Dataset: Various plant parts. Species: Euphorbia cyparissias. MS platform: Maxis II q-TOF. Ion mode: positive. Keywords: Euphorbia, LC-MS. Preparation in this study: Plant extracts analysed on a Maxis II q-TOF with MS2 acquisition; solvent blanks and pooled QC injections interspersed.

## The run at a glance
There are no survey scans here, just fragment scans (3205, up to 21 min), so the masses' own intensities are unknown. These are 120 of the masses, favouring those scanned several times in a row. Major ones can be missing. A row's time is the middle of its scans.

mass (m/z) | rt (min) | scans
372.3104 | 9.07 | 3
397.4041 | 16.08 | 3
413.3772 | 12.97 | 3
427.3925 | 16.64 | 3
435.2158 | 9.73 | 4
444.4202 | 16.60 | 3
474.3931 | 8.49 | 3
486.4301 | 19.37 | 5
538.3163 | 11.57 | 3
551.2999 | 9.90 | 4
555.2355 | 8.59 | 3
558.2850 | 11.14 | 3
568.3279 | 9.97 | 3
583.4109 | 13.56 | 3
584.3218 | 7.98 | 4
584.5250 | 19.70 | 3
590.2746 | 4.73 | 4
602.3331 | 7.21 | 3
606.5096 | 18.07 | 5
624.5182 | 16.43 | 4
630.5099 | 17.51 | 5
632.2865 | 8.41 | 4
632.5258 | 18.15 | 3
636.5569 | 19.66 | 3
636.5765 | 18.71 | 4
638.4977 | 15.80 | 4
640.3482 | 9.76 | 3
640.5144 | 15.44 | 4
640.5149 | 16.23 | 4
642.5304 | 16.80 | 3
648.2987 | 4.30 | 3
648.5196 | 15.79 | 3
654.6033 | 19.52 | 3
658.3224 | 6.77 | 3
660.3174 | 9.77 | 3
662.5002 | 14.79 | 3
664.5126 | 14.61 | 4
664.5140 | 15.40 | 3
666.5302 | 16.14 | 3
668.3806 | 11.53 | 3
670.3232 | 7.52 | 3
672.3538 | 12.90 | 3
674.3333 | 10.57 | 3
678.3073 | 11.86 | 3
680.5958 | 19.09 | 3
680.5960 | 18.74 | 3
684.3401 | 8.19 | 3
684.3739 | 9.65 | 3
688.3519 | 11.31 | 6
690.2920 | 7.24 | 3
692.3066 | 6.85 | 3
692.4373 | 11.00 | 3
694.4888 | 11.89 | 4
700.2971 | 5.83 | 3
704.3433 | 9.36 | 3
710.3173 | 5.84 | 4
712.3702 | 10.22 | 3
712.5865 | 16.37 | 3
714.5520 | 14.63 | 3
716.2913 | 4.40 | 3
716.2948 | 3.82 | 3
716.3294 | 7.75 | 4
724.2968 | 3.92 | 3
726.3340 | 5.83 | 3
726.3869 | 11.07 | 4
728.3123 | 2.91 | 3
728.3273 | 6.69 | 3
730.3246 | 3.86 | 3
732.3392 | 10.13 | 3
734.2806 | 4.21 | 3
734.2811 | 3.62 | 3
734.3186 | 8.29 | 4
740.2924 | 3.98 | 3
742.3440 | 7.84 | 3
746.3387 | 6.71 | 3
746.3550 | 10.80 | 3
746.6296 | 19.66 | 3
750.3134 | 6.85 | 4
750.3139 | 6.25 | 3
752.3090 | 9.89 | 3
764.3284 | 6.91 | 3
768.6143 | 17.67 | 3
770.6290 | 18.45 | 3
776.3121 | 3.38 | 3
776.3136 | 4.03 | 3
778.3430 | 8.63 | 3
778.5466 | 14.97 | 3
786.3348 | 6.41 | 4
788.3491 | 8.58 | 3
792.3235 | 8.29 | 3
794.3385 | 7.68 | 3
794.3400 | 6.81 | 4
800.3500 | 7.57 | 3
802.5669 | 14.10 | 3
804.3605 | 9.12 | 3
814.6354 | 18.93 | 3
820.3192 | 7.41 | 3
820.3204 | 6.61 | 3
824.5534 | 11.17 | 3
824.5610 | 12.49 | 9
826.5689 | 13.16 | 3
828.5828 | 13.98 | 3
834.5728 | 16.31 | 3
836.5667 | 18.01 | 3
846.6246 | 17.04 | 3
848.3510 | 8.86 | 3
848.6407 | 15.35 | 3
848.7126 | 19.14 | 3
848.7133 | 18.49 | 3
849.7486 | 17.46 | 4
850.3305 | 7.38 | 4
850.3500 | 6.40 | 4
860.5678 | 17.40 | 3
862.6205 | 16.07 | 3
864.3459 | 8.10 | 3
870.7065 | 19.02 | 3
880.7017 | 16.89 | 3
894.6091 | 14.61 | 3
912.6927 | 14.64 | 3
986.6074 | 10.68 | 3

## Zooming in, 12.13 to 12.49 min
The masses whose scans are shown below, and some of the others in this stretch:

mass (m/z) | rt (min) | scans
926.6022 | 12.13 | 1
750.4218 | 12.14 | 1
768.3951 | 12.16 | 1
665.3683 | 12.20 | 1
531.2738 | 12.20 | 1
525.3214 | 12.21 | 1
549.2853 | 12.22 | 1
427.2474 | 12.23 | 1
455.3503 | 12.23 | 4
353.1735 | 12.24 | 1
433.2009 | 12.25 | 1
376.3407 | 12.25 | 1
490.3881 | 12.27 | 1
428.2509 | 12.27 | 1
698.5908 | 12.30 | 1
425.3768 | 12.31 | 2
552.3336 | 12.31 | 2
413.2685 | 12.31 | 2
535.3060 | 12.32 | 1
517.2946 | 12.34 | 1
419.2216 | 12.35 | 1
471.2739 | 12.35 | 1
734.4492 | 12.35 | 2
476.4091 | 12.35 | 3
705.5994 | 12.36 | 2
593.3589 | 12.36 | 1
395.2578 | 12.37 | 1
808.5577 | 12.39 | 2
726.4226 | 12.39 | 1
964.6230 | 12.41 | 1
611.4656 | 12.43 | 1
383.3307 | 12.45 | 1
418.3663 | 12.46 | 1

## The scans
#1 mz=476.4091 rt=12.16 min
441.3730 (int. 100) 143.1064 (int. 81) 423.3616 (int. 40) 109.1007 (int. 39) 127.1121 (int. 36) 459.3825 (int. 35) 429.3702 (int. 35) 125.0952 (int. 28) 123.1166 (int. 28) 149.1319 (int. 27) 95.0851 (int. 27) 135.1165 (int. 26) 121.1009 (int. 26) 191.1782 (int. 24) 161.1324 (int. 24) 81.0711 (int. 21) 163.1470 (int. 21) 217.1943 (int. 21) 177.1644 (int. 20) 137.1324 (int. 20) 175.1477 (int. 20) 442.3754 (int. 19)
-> Ion formula C30H54NO3+; adduct and structure open.
Fragment ions:
81.0711 C6H9+
95.0851 C7H11+
109.1007 C8H13+
121.1009 C9H13+
123.1166 C9H15+
125.0952 C8H13O+
127.1121 C8H15O+
135.1165 C10H15+
137.1324 C10H17+
143.1064 C8H15O2+
149.1319 C11H17+
161.1324 C12H17+
163.1470 C12H19+
175.1477 C13H19+
177.1644 C13H21+
191.1782 C14H23+
217.1943 C16H25+
423.3616 C30H47O+ (loss of 2 H2O + NH3)
429.3702 C29H49O2+ (loss of CH5NO)
441.3730 C30H49O2+ (loss of H2O + NH3)
459.3825 C30H51O3+ (loss of NH3)

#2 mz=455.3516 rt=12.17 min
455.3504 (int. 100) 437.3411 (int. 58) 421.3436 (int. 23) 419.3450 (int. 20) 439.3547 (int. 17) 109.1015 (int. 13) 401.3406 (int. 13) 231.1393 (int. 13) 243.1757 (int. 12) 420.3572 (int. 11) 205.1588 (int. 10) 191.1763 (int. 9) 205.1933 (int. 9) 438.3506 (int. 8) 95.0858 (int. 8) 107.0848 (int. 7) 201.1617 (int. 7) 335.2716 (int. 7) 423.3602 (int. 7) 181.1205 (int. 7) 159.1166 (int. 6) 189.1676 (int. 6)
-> Ion formula C30H47O3+; adduct and structure open.
Fragment ions:
95.0858 C7H11+
107.0848 C8H11+
109.1015 C8H13+
159.1166 C12H15+
205.1588 C14H21O+
231.1393 C15H19O2+
243.1757 C17H23O+
335.2716 C25H35+
401.3406 C27H45O2+ (loss of C3H2O)
437.3411 C30H45O2+ (loss of H2O)
438.3506 C30H46O2+•
455.3504 C30H47O3+ precursor

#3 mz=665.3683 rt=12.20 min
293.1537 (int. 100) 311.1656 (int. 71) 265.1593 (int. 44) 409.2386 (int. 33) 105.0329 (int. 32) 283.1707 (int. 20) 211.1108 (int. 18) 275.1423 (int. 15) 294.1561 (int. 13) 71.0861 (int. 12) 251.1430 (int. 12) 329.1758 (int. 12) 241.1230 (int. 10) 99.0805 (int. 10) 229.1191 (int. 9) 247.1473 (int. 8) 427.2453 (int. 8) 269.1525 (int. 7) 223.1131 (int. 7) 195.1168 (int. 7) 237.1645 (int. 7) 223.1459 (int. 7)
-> Tentative composition C39H53O9+. Class: Prenol lipids.
Structure candidates for C39H52O9 [M+H]+, most likely first:
CC1=CC2C(=O)C3(C=C(C)C(OC(=O)C(C)C(C)C)C3(O)C1O)C(C)CC1(OC(=O)C(C)C(C)C)C2C1(C)COC(=O)c1ccccc1 15%
other 85%
Fragment ions:
71.0861 C5H11+
99.0805 C6H11O+
105.0329 C7H5O+
195.1168 C15H15+
211.1108 C15H15O+
223.1131 C16H15O+
237.1645 C18H21+
241.1230 C16H17O2+
247.1473 C19H19+
251.1430 C18H19O+
265.1593 C19H21O+
269.1525 C18H21O2+
275.1423 C20H19O+
283.1707 C19H23O2+
293.1537 C20H21O2+
311.1656 C20H23O3+
329.1758 C20H25O4+
409.2386 C26H33O4+
427.2453 C26H35O5+

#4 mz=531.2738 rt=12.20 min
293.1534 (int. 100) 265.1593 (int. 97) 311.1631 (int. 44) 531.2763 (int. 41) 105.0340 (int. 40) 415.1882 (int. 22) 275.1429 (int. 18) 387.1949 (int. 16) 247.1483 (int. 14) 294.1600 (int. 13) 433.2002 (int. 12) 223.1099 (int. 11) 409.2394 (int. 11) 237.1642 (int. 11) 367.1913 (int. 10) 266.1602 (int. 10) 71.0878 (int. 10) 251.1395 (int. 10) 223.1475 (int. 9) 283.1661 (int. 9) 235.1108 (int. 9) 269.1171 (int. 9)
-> Tentative composition C33H39O6+. Class: Prenol lipids.
Fragment ions:
105.0340 C7H5O+
223.1475 C17H19+
235.1108 C17H15O+
237.1642 C18H21+
247.1483 C19H19+
265.1593 C19H21O+
269.1171 C17H17O3+
275.1429 C20H19O+
293.1534 C20H21O2+
294.1600 C20H22O2+•
311.1631 C20H23O3+
367.1913 C23H27O4+
387.1949 C26H27O3+
409.2394 C26H33O4+
415.1882 C27H27O4+
433.2002 C27H29O5+ (loss of C6H10O)
531.2763 C33H39O6+ precursor

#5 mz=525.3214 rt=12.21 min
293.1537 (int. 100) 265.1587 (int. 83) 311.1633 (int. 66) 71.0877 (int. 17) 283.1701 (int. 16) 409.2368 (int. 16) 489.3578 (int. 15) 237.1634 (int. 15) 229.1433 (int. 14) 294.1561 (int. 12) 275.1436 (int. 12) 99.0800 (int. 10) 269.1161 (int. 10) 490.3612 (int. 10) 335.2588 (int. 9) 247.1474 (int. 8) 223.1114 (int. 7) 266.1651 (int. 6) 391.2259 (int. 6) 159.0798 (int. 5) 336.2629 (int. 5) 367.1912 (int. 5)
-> Tentative composition C32H45O6+. Class: Prenol lipids.
Fragment ions:
99.0800 C6H11O+
159.0798 C11H11O+
223.1114 C16H15O+
229.1433 C12H21O4+
237.1634 C18H21+
247.1474 C19H19+
265.1587 C19H21O+
269.1161 C17H17O3+
275.1436 C20H19O+
283.1701 C19H23O2+
293.1537 C20H21O2+
311.1633 C20H23O3+
335.2588 C21H35O3+
367.1912 C23H27O4+
391.2259 C26H31O3+
409.2368 C26H33O4+

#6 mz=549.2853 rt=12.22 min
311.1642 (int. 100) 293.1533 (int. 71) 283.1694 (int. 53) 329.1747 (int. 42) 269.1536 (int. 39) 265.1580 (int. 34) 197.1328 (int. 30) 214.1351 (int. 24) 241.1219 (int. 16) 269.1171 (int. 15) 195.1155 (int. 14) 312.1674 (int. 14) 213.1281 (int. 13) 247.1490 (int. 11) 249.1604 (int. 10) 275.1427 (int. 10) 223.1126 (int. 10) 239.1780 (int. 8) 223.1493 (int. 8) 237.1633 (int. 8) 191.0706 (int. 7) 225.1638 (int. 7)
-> Ion formula C33H41O7+; adduct and structure open. Class: Prenol lipids.
Fragment ions:
191.0706 C11H11O3+
195.1155 C15H15+
197.1328 C15H17+
213.1281 C15H17O+
214.1351 C15H18O+•
223.1126 C16H15O+
223.1493 C17H19+
225.1638 C17H21+
237.1633 C18H21+
239.1780 C18H23+
241.1219 C16H17O2+
247.1490 C19H19+
265.1580 C19H21O+
269.1171 C17H17O3+
269.1536 C18H21O2+
275.1427 C20H19O+
283.1694 C19H23O2+
293.1533 C20H21O2+
311.1642 C20H23O3+
329.1747 C20H25O4+

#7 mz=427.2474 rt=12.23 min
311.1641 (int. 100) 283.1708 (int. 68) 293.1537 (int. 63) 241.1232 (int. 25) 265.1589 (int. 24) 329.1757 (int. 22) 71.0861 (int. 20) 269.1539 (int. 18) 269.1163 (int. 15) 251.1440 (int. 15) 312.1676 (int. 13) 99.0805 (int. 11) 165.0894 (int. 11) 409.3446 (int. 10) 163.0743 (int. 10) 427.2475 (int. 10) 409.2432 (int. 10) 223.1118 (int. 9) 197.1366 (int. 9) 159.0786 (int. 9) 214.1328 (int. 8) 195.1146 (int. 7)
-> Small ions: 71.0861 C5H11+. No formula scored well. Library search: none.

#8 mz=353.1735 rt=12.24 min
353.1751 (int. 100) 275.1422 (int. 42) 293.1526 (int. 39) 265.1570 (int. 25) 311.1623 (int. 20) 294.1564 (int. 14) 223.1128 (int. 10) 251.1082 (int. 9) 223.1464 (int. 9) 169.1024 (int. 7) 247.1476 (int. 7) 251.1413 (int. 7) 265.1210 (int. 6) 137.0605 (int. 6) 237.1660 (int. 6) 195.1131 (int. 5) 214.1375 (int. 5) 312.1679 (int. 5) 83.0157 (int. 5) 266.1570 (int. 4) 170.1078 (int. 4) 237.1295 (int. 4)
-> Ion formula C22H25O4+; adduct and structure open.
Fragment ions:
137.0605 C8H9O2+
169.1024 C13H13+
223.1128 C16H15O+
223.1464 C17H19+
247.1476 C19H19+
251.1082 C17H15O2+
251.1413 C18H19O+
265.1210 C18H17O2+ (loss of C4H8O2)
265.1570 C19H21O+ (loss of C3H4O3)
275.1422 C20H19O+ (loss of C2H6O3)
293.1526 C20H21O2+ (loss of C2H4O2)
311.1623 C20H23O3+ (loss of C2H2O)
353.1751 C22H25O4+ precursor

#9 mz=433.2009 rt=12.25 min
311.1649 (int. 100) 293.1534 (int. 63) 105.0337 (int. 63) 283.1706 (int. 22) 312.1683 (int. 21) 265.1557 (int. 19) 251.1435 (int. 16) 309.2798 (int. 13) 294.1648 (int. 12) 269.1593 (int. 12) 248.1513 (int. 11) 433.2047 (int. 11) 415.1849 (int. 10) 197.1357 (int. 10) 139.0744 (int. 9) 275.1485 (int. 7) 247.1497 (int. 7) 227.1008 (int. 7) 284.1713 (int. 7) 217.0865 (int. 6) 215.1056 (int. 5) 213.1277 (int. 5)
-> Ion formula C27H29O5+; adduct and structure open.
Fragment ions:
105.0337 C7H5O+
139.0744 C8H11O2+
213.1277 C15H17O+
215.1056 C14H15O2+
217.0865 C13H13O3+
247.1497 C19H19+
251.1435 C18H19O+
283.1706 C19H23O2+
293.1534 C20H21O2+
311.1649 C20H23O3+
433.2047 C27H29O5+ precursor

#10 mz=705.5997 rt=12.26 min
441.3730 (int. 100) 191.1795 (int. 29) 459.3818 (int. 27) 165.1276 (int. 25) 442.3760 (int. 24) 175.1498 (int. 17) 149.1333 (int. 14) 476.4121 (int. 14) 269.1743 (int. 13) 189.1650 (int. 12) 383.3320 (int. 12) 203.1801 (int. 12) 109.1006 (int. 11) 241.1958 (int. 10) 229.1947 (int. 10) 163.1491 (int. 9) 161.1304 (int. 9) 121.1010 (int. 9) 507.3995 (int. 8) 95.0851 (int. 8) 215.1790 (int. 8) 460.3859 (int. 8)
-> Small ions: 163.1491 C12H19+, 149.1333 C11H17+, 121.1010 C9H13+, 95.0851 C7H11+. No formula scored well. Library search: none.

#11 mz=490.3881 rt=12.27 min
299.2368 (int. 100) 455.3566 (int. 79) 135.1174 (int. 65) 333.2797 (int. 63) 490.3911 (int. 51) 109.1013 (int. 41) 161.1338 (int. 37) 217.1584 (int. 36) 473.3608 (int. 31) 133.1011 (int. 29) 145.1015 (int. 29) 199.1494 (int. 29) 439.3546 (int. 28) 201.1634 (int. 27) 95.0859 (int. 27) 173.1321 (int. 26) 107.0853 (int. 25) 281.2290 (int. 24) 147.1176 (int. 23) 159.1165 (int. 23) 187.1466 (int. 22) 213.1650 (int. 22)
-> C30H52NO4+; most likely C30H48O4 as [M+NH4]+. No structure assigned.
Fragment ions:
95.0859 C7H11+
107.0853 C8H11+
109.1013 C8H13+
133.1011 C10H13+
135.1174 C10H15+
145.1015 C11H13+
147.1176 C11H15+
159.1165 C12H15+
173.1321 C13H17+
199.1494 C15H19+
201.1634 C15H21+
213.1650 C16H21+
217.1584 C15H21O+
299.2368 C21H31O+
333.2797 C22H37O2+
473.3608 C30H49O4+ (loss of NH3)
490.3911 C30H52NO4+ precursor

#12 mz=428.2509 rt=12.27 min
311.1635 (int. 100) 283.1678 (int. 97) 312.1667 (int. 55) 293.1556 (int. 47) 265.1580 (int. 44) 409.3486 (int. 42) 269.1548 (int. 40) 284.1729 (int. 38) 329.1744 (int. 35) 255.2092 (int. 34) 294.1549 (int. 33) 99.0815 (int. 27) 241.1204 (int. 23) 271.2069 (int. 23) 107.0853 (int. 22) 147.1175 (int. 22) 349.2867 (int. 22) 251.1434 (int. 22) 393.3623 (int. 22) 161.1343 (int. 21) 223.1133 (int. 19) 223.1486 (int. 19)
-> Small ions: 147.1175 C11H15+, 107.0853 C8H11+, 99.0815 C6H11O+. No formula scored well. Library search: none.

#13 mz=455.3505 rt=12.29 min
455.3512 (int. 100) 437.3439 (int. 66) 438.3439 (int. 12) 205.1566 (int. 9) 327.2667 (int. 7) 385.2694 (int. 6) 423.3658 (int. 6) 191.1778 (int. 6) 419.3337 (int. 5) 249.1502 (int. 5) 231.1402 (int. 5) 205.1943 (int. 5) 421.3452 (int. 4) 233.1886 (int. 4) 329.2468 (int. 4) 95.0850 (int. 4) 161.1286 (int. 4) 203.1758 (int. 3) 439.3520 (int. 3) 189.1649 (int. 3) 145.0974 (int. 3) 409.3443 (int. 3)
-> C30H47O3+; most likely C30H46O3 as [M+H]+. No structure assigned.
Fragment ions:
95.0850 C7H11+
189.1649 C14H21+
205.1943 C15H25+
233.1886 C16H25O+
249.1502 C15H21O3+
327.2667 C23H35O+
329.2468 C22H33O2+
409.3443 C29H45O+ (loss of CH2O2)
419.3337 C30H43O+ (loss of 2 H2O)
437.3439 C30H45O2+ (loss of H2O)
455.3512 C30H47O3+ precursor

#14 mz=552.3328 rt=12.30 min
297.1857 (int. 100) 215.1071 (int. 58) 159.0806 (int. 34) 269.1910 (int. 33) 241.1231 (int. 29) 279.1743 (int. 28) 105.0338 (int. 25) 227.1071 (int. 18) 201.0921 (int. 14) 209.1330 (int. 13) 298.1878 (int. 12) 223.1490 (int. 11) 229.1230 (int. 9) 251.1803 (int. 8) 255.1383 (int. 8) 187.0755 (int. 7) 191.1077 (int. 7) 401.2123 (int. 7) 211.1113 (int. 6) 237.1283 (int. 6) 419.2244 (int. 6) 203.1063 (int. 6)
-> Ranked ion formulas (unconfirmed): C33H46NO6+ 0.52; C26H50NO11+ 0.29; C26H51NO9P+ 0.10. Under C33H46NO6+: fragment formulas: 297.1857 C20H25O2+, 279.1743 C20H23O+, 269.1910 C19H25O+, 255.1383 C17H19O2+, 251.1803 C19H23+, 241.1231 C16H17O2+, 237.1283 C17H17O+, 229.1230 C15H17O2+, 227.1071 C15H15O2+, 223.1490 C17H19+, 215.1071 C14H15O2+, 211.1113 C15H15O+, 209.1330 C16H17+, 203.1063 C13H15O2+, 201.0921 C13H13O2+, 191.1077 C12H15O2+, 187.0755 C12H11O2+, 159.0806 C11H11O+, 105.0338 C7H5O+. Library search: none.

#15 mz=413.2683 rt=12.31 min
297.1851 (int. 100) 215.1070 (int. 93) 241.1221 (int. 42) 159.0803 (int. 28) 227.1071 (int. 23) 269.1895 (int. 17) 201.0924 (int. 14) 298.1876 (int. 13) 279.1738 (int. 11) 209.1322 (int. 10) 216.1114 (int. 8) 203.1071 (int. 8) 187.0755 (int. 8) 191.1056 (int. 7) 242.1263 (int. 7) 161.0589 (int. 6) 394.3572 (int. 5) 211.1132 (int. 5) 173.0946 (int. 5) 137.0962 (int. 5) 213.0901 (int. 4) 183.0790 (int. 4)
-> C26H37O4+; most likely C26H36O4 as [M+H]+. No structure assigned.
Fragment ions:
137.0962 C9H13O+
159.0803 C11H11O+
161.0589 C10H9O2+
187.0755 C12H11O2+
191.1056 C12H15O2+
201.0924 C13H13O2+
203.1071 C13H15O2+
209.1322 C16H17+
211.1132 C15H15O+
213.0901 C14H13O2+
215.1070 C14H15O2+
227.1071 C15H15O2+
241.1221 C16H17O2+
269.1895 C19H25O+
279.1738 C20H23O+
297.1851 C20H25O2+

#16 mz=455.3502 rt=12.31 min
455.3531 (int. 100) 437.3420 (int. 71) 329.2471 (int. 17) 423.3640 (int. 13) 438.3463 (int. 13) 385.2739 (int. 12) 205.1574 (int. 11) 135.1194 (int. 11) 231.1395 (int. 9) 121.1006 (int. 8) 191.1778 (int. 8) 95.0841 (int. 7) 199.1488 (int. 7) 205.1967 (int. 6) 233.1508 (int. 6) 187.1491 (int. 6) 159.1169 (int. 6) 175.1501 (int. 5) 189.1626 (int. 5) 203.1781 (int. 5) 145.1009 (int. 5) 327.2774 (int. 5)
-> Ion formula C30H47O3+; adduct and structure open.
Fragment ions:
121.1006 C9H13+
145.1009 C11H13+
159.1169 C12H15+
187.1491 C14H19+
189.1626 C14H21+
199.1488 C15H19+
203.1781 C15H23+
205.1574 C14H21O+
231.1395 C15H19O2+
329.2471 C22H33O2+
385.2739 C25H37O3+ (loss of C5H10)
437.3420 C30H45O2+ (loss of H2O)
455.3531 C30H47O3+ precursor

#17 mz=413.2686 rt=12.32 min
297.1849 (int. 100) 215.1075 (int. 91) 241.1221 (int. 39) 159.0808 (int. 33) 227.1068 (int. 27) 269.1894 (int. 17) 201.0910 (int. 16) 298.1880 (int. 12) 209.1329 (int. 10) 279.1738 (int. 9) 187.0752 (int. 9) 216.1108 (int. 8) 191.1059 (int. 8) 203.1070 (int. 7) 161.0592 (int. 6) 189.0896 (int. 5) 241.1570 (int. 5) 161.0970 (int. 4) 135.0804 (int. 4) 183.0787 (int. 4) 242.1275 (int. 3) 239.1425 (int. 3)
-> C26H37O4+; most likely C26H36O4 as [M+H]+. No structure assigned.
Fragment ions:
159.0808 C11H11O+
161.0592 C10H9O2+
161.0970 C11H13O+
187.0752 C12H11O2+
189.0896 C12H13O2+
191.1059 C12H15O2+
201.0910 C13H13O2+
203.1070 C13H15O2+
209.1329 C16H17+
215.1075 C14H15O2+
227.1068 C15H15O2+
241.1221 C16H17O2+
241.1570 C17H21O+
269.1894 C19H25O+
279.1738 C20H23O+
297.1849 C20H25O2+

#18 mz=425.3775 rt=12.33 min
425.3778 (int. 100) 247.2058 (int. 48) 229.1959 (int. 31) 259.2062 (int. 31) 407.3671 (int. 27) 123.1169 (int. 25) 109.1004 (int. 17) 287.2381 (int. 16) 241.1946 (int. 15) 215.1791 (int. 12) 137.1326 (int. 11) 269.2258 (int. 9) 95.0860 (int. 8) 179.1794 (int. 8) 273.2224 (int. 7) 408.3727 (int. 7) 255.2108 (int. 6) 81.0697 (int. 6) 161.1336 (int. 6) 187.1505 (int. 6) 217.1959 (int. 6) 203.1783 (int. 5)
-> Ion formula C30H49O+; adduct and structure open.
Fragment ions:
81.0697 C6H9+
95.0860 C7H11+
109.1004 C8H13+
123.1169 C9H15+
137.1326 C10H17+
161.1336 C12H17+
179.1794 C13H23+
203.1783 C15H23+
215.1791 C16H23+
217.1959 C16H25+
229.1959 C17H25+
241.1946 C18H25+
247.2058 C17H27O+
255.2108 C19H27+
259.2062 C18H27O+
269.2258 C20H29+
273.2224 C19H29O+
287.2381 C20H31O+
407.3671 C30H47+ (loss of H2O)
425.3778 C30H49O+ precursor

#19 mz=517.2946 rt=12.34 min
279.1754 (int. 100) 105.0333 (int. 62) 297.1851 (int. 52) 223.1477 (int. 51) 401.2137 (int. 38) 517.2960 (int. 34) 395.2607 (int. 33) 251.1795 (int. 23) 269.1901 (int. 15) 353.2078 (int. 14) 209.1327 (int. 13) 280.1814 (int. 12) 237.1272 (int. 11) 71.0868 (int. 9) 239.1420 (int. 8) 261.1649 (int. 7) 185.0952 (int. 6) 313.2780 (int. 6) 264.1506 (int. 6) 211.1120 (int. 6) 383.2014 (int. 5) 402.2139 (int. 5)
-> Tentative composition C33H41O5+.
Fragment ions:
71.0868 C5H11+
105.0333 C7H5O+
185.0952 C13H13O+
209.1327 C16H17+
211.1120 C15H15O+
223.1477 C17H19+
237.1272 C17H17O+
239.1420 C17H19O+
251.1795 C19H23+
261.1649 C20H21+
269.1901 C19H25O+
279.1754 C20H23O+
297.1851 C20H25O2+
383.2014 C27H27O2+
395.2607 C26H35O3+
401.2137 C27H29O3+
517.2960 C33H41O5+ precursor

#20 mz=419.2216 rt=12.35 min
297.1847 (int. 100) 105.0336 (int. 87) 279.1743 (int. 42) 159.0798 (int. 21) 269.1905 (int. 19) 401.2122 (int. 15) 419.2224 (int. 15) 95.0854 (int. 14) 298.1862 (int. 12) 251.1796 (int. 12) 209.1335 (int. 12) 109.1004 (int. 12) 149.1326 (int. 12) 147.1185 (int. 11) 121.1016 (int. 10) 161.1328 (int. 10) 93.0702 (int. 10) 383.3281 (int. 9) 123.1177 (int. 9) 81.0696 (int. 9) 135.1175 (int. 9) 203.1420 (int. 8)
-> Tentative composition C27H31O4+.
Fragment ions:
81.0696 C6H9+
93.0702 C7H9+
95.0854 C7H11+
105.0336 C7H5O+
109.1004 C8H13+
121.1016 C9H13+
123.1177 C9H15+
135.1175 C10H15+
149.1326 C11H17+
159.0798 C11H11O+
161.1328 C12H17+
203.1420 C14H19O+
209.1335 C16H17+
251.1796 C19H23+
269.1905 C19H25O+
279.1743 C20H23O+
297.1847 C20H25O2+
401.2122 C27H29O3+ (loss of H2O)
419.2224 C27H31O4+ precursor

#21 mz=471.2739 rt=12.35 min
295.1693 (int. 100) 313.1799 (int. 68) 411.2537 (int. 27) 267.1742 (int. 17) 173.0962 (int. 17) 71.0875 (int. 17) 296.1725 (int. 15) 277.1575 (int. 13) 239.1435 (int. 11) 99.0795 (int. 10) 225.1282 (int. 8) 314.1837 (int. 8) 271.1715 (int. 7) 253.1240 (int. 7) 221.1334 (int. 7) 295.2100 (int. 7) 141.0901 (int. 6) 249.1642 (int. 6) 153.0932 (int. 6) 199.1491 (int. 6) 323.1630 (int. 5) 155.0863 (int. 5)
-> C28H39O6+; most likely C28H38O6 as [M+H]+. No structure assigned.
Fragment ions:
99.0795 C6H11O+
141.0901 C8H13O2+
155.0863 C12H11+
173.0962 C12H13O+
199.1491 C15H19+
221.1334 C17H17+
225.1282 C16H17O+
239.1435 C17H19O+
249.1642 C19H21+
253.1240 C17H17O2+
267.1742 C19H23O+
277.1575 C20H21O+
295.1693 C20H23O2+
295.2100 C14H31O6+
313.1799 C20H25O3+
323.1630 C21H23O3+
411.2537 C26H35O4+ (loss of C2H4O2)

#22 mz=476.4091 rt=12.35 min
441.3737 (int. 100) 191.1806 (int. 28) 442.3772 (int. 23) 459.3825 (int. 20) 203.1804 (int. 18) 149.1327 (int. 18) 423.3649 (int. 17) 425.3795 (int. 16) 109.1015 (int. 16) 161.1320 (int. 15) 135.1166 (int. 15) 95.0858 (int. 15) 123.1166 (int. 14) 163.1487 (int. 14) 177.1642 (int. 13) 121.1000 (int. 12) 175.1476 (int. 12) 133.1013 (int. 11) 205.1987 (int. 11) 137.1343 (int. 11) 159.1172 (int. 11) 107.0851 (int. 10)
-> Ion formula C30H54NO3+; adduct and structure open.
Fragment ions:
95.0858 C7H11+
107.0851 C8H11+
109.1015 C8H13+
121.1000 C9H13+
123.1166 C9H15+
133.1013 C10H13+
135.1166 C10H15+
149.1327 C11H17+
159.1172 C12H15+
161.1320 C12H17+
163.1487 C12H19+
175.1476 C13H19+
177.1642 C13H21+
191.1806 C14H23+
203.1804 C15H23+
423.3649 C30H47O+ (loss of 2 H2O + NH3)
441.3737 C30H49O2+ (loss of H2O + NH3)
459.3825 C30H51O3+ (loss of NH3)

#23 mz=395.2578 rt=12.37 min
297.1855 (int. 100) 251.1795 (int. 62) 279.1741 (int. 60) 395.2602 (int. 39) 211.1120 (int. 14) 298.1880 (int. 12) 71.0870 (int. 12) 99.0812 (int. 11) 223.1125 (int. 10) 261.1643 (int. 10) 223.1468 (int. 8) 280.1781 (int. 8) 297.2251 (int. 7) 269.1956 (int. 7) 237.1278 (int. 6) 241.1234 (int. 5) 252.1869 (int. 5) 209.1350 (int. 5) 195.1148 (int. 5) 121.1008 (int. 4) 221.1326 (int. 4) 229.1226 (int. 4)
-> Elutes with scan 15, and the two masses fit one molecule, C26H36O4, as [M+H]+ there and [M+H-H2O]+ here. That would make the ion C26H35O3+.
Fragment ions:
99.0812 C6H11O+
211.1120 C15H15O+
223.1125 C16H15O+
223.1468 C17H19+
237.1278 C17H17O+
241.1234 C16H17O2+
251.1795 C19H23+
261.1643 C20H21+
279.1741 C20H23O+
297.1855 C20H25O2+ (loss of C6H10O)
395.2602 C26H35O3+ precursor

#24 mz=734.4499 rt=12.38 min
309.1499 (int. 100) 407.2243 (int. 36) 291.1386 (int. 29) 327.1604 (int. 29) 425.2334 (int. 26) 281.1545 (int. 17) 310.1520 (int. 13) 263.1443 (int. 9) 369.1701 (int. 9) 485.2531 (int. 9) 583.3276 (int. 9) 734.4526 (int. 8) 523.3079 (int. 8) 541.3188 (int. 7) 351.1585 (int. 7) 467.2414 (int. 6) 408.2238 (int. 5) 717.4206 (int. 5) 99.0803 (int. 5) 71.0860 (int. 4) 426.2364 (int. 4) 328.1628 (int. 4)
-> Tentative composition C40H64NO11+.
Fragment ions:
71.0860 C5H11+
99.0803 C6H11O+
263.1443 C19H19O+
281.1545 C19H21O2+
291.1386 C20H19O2+
309.1499 C20H21O3+
327.1604 C20H23O4+
351.1585 C22H23O4+
369.1701 C22H25O5+
407.2243 C19H35O9+
408.2238 C18H34NO9+
425.2334 C26H33O5+
485.2531 C28H37O7+
523.3079 C25H47O11+
541.3188 C32H45O7+
717.4206 C40H61O11+ (loss of NH3)
734.4526 C40H64NO11+ precursor

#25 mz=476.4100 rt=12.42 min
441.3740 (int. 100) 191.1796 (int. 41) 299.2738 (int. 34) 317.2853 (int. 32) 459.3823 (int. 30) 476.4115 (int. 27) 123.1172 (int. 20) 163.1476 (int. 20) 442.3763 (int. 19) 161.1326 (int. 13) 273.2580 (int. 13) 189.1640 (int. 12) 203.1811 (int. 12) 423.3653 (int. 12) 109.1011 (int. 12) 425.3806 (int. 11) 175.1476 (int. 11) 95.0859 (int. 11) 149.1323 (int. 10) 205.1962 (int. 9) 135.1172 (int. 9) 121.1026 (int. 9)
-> Ion formula C30H54NO3+; adduct and structure open.
Fragment ions:
95.0859 C7H11+
109.1011 C8H13+
123.1172 C9H15+
135.1172 C10H15+
149.1323 C11H17+
161.1326 C12H17+
163.1476 C12H19+
175.1476 C13H19+
189.1640 C14H21+
191.1796 C14H23+
205.1962 C15H25+
273.2580 C20H33+
299.2738 C22H35+
317.2853 C22H37O+
423.3653 C30H47O+ (loss of 2 H2O + NH3)
441.3740 C30H49O2+ (loss of H2O + NH3)
459.3823 C30H51O3+ (loss of NH3)
476.4115 C30H54NO3+ precursor

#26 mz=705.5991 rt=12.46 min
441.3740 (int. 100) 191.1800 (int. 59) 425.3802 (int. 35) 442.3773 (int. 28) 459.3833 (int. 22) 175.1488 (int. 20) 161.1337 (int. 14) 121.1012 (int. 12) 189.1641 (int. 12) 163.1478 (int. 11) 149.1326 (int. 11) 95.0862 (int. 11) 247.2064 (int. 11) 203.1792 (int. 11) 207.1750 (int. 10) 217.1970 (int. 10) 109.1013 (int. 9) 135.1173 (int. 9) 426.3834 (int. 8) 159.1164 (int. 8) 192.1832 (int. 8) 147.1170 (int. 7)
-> Small ions: 163.1478 C12H19+, 161.1337 C12H17+, 159.1164 C12H15+, 149.1326 C11H17+, 147.1170 C11H15+, 135.1173 C10H15+, 121.1012 C9H13+, 109.1013 C8H13+, 95.0862 C7H11+. No formula scored well. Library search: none.

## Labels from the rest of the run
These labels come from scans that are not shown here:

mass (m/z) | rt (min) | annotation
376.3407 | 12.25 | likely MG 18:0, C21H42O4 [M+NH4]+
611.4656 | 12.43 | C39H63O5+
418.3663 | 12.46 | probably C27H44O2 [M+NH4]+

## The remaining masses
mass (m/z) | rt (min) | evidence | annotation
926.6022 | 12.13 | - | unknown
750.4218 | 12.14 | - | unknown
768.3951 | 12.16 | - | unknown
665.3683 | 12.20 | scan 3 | tentatively C39H53O9+
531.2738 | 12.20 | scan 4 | tentatively C33H39O6+
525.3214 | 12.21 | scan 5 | tentatively C32H45O6+
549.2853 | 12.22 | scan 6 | C33H41O7+
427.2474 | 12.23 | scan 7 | unknown
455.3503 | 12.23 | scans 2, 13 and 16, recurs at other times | probably C30H46O3 [M+H]+ (perhaps background, or a peak's tail)
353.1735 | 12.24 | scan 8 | C22H25O4+
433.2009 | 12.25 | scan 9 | C27H29O5+
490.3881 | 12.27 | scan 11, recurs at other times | probably C30H48O4 [M+NH4]+ (perhaps background, or a peak's tail)
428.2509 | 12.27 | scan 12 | unknown
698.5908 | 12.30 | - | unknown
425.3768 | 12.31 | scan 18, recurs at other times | C30H49O+ (perhaps background, or a peak's tail)
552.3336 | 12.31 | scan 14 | unknown
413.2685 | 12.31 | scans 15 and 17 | probably C26H36O4 [M+H]+
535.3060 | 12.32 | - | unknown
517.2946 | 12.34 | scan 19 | tentatively C33H41O5+
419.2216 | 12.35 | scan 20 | tentatively C27H31O4+
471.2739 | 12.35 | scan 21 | probably C28H38O6 [M+H]+
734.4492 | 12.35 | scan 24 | tentatively C40H64NO11+
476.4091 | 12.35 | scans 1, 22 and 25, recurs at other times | C30H54NO3+ (perhaps background, or a peak's tail)
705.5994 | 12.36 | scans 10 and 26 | unknown
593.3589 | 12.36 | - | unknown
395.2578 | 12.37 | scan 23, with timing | probably [M+H-H2O]+ of the molecule that gives 413.2685 (C26H36O4)
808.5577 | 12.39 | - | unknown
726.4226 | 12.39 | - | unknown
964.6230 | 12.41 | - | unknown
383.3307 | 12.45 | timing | probably [M+H-H2O]+ of the molecule that gives 418.3663 (C27H44O2)

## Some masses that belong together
- At 12.31 min, 2 masses probably come from one molecule, C26H36O4: 413.2685 [M+H]+ and 395.2578 [M+H-H2O]+.
- At 12.46 min, 2 masses probably come from one molecule, C27H44O2: 418.3663 [M+NH4]+ and 383.3307 [M+H-H2O]+.